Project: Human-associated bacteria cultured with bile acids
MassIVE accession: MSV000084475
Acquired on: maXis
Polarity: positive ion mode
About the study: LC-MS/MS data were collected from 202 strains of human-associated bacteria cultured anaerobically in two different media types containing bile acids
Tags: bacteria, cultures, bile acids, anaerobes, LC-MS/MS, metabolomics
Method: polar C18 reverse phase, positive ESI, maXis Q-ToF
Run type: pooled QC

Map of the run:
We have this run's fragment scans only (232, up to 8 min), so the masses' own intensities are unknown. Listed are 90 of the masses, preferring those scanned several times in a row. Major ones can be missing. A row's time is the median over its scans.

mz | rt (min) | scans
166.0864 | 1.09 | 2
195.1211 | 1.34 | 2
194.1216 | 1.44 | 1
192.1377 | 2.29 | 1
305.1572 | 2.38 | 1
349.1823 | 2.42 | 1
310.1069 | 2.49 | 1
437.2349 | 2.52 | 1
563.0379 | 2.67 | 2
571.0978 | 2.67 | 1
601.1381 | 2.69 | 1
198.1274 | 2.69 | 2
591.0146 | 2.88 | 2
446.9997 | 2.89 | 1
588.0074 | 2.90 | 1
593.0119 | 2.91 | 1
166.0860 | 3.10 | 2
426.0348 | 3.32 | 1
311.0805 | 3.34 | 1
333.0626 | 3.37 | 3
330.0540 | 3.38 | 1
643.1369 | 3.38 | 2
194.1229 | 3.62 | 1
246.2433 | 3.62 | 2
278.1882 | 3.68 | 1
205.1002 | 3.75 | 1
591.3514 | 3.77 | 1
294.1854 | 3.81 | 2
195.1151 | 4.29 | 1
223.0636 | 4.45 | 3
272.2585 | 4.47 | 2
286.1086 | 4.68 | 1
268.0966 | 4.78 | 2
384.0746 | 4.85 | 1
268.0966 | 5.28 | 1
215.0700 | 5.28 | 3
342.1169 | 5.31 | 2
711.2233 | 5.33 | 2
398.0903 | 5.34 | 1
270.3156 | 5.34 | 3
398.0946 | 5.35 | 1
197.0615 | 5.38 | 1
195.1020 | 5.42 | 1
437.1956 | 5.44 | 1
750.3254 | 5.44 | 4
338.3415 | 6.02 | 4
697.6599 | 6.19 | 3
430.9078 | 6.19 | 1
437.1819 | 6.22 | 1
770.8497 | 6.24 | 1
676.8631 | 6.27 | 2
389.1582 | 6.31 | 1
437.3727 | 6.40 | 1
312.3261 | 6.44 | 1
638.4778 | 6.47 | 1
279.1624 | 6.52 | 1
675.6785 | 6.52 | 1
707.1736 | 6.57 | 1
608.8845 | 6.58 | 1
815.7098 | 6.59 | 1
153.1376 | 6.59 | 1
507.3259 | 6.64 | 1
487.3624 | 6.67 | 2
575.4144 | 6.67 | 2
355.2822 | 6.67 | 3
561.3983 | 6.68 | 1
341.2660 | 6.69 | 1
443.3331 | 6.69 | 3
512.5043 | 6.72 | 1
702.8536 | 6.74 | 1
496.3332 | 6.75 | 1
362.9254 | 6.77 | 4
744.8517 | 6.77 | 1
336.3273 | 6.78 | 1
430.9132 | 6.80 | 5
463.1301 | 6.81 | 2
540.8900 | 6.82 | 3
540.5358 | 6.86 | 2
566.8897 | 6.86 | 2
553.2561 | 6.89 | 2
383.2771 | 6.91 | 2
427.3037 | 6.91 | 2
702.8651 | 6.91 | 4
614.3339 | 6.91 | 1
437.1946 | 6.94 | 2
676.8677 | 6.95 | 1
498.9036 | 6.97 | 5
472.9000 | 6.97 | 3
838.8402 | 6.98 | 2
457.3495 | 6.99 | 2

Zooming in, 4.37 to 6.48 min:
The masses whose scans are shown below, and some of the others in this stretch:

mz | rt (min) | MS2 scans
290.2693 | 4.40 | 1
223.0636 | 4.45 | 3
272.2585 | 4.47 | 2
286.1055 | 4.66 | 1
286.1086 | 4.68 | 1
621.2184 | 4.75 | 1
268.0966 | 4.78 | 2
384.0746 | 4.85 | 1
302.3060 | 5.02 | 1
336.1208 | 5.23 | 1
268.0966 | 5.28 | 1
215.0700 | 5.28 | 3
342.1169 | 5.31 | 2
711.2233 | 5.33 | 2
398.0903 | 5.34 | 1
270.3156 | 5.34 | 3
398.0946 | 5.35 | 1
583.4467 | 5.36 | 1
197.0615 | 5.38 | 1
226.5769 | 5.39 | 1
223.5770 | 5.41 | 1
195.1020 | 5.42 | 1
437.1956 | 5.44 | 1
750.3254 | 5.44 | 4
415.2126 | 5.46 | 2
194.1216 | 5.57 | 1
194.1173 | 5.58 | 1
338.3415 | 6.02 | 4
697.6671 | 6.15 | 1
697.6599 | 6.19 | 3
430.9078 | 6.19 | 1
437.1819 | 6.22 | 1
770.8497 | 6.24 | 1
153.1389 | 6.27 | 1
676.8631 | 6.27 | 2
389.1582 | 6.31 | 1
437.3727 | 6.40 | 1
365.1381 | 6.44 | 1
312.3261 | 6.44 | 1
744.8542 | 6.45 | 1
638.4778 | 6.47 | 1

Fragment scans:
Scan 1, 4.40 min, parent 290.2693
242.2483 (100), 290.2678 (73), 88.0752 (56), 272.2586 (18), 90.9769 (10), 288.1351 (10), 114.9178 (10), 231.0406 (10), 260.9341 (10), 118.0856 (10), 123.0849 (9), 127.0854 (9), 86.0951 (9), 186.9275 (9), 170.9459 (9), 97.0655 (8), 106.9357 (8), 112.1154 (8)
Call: Losses from the precursor: H2O to 272.2586. Fragment formulas: 272.2586 C16H34NO2+, 242.2483 C15H32NO+, 118.0856 C5H12NO2+, 97.0655 C6H9O+, 88.0752 C4H10NO+. Likely formula C16H35NO3 ([M+H]+, ion C16H36NO3+).

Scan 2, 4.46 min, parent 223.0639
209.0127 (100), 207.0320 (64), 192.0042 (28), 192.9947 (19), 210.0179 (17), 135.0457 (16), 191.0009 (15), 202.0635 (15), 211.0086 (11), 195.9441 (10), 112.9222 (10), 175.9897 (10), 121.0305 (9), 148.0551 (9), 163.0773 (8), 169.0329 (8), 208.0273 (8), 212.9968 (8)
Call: Best ion formula, uncertain: C9H19S3+. A better scan would help confirm this. Some main peaks are unassigned, so the spectrum may be mixed.

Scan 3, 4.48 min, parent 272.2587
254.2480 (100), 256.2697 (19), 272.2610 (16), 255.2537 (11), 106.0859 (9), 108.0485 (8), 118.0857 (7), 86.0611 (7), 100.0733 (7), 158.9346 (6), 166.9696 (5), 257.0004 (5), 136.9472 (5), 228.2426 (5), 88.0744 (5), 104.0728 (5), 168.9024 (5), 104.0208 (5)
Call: Losses from the precursor: H2O to 254.2480. Fragments: 254.2480 C16H32NO+, 118.0857 C5H12NO2+, 106.0859 C4H12NO2+. Likely formula C16H33NO2 ([M+H]+, ion C16H34NO2+).
Ranked candidates for C16H33NO2 [M+H]+:
3-dehydrohexadecasphinganine, CCCCCCCCCCCCCC(=O)C(N)CO 5%
other 95%

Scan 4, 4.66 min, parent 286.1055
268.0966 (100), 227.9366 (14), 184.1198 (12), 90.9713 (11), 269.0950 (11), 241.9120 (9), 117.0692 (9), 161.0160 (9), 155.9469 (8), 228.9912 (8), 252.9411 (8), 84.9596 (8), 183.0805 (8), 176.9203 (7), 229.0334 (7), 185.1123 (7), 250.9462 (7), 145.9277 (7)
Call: Best ion formula, uncertain: C16H16NO4+. A better scan would help confirm this.
Ranked candidates for C16H15NO4 [M+H]+:
Coumarin 343, O=C(O)c1cc2cc3c4c(c2oc1=O)CCCN4CCC3 29%
other 71%

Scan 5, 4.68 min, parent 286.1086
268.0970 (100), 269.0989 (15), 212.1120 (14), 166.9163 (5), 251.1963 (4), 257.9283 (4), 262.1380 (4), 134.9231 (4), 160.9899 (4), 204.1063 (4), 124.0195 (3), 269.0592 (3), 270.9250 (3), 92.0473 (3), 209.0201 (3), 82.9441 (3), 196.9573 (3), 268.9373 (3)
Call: Losses from the precursor: H2O to 268.0970. Best ion formula, uncertain: C16H16NO4+. A better scan would help confirm this.
Ranked candidates for C16H15NO4 [M+H]+:
Coumarin 343, O=C(O)c1cc2cc3c4c(c2oc1=O)CCCN4CCC3 29%
other 71%

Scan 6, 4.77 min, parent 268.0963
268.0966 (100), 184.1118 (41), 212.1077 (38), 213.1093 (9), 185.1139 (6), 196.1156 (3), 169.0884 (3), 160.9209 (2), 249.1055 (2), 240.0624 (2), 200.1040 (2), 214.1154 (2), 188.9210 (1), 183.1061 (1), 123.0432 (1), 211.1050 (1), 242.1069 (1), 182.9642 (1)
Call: The ion is C16H14NO3+. Class: Coumarins and derivatives. A better scan would help confirm this.

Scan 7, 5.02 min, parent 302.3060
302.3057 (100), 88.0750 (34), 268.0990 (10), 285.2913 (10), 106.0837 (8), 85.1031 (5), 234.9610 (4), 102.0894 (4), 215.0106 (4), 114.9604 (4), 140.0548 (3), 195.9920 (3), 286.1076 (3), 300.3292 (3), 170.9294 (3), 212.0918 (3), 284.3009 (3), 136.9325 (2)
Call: The ion is C18H40NO2+.

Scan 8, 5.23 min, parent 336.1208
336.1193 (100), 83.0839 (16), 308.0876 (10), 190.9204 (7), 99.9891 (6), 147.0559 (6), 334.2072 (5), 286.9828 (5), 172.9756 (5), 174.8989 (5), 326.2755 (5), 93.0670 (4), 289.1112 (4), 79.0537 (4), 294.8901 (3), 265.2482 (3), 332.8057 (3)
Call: Best ion formula, uncertain: C18H19NNaO4+. A better scan would help confirm this.

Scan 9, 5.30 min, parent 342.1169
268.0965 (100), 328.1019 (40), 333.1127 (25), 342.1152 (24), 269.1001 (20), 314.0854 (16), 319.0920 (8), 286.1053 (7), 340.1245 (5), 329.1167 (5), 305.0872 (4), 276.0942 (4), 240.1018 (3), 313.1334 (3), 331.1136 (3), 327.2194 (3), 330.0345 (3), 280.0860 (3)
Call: Losses from the precursor: C2H4 to 314.0854. Formula candidates: C19H20NO3S+ 0.19. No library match.

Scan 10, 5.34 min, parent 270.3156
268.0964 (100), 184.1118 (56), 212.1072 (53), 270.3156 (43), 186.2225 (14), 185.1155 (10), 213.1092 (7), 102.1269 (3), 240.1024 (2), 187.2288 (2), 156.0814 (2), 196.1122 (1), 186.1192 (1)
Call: The ion is C18H40N+. A better scan would help confirm this. Some main peaks are unassigned, so the spectrum may be mixed.

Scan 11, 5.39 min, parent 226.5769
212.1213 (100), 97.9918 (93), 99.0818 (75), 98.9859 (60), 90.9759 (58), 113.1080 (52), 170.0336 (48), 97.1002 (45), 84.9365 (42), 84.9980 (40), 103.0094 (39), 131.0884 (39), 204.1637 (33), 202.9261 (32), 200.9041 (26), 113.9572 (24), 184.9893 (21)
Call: No confident formula. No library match.

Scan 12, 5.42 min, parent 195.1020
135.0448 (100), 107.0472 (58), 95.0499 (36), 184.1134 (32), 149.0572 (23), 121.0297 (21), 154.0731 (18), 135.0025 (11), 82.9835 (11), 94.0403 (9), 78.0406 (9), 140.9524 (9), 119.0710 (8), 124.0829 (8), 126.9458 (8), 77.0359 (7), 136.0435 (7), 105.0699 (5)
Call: The ion is C11H15O3+. A better scan would help confirm this.

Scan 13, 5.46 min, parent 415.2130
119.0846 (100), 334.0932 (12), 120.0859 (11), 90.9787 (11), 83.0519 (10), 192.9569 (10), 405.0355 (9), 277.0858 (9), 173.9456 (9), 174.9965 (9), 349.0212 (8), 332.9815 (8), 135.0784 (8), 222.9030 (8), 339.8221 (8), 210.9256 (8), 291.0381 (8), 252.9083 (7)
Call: The ion is C24H31O6+. A better scan would help confirm this.

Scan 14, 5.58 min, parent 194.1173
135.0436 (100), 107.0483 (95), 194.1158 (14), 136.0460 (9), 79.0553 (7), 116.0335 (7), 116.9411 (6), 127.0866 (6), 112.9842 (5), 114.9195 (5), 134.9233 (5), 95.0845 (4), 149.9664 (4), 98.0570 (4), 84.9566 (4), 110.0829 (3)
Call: Losses from the precursor: C3H9N to 135.0436. The ion is C11H16NO2+. A better scan would help confirm this.

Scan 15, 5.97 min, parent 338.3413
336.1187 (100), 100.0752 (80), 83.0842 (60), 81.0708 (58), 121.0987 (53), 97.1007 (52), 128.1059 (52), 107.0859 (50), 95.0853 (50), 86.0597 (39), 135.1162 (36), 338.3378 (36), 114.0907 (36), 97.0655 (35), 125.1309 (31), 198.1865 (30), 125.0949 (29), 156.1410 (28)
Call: Assigned product ions: 100.0752 C5H10NO+, 97.1007 C7H13+, 81.0708 C6H9+. The ion is C22H44NO+.

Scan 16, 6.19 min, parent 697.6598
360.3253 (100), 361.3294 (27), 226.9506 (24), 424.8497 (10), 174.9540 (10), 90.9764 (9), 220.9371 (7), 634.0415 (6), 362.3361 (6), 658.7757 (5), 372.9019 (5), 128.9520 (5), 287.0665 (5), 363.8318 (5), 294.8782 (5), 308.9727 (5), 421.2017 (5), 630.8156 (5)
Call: The ion is C44H86N2NaO2+. A better scan would help confirm this.

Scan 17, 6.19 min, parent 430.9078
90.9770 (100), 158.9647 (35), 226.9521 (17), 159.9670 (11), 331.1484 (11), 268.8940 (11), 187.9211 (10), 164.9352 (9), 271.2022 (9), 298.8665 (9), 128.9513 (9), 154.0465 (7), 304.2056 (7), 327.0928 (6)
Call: Reads as inorganic or metal-containing ion.

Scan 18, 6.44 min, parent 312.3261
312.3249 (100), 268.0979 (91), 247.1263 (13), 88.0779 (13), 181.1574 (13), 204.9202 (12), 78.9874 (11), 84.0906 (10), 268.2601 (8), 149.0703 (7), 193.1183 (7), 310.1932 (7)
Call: Best ion formula, uncertain: C20H42NO+. A better scan would help confirm this. Some main peaks are unassigned, so the spectrum may be mixed.

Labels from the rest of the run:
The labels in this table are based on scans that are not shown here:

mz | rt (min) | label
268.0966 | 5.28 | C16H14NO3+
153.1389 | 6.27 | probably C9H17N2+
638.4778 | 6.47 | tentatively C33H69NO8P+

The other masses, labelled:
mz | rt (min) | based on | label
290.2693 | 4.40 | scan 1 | probably C16H35NO3 [M+H]+
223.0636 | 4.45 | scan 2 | tentatively C9H19S3+ (the spectrum may be mixed)
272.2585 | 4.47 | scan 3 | probably C16H33NO2 [M+H]+
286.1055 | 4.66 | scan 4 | tentatively C16H16NO4+
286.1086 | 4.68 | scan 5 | tentatively C16H16NO4+
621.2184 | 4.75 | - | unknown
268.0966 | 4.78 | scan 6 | probably C16H14NO3+
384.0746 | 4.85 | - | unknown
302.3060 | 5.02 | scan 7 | probably C18H40NO2+
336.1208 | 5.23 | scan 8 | tentatively C18H19NNaO4+
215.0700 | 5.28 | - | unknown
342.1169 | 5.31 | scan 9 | unknown
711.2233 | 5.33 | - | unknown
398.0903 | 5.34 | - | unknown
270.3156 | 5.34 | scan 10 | probably C18H40N+ (the spectrum may be mixed)
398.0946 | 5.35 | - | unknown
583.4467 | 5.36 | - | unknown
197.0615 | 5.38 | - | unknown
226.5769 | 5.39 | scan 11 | unknown
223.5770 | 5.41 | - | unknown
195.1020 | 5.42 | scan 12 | probably C11H15O3+
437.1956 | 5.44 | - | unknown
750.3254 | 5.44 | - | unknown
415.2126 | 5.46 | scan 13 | probably C24H31O6+
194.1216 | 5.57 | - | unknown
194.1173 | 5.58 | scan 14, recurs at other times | probably C11H16NO2+ (perhaps background, or a peak's tail)
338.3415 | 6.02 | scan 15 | probably C22H44NO+
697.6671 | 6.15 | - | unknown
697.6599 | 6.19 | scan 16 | probably C44H86N2NaO2+
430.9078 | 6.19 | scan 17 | probably an inorganic or metal-containing ion
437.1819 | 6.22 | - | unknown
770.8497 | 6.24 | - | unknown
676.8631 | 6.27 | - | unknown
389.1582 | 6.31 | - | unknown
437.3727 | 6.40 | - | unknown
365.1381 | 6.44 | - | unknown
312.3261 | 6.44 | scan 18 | tentatively C20H42NO+ (the spectrum may be mixed)
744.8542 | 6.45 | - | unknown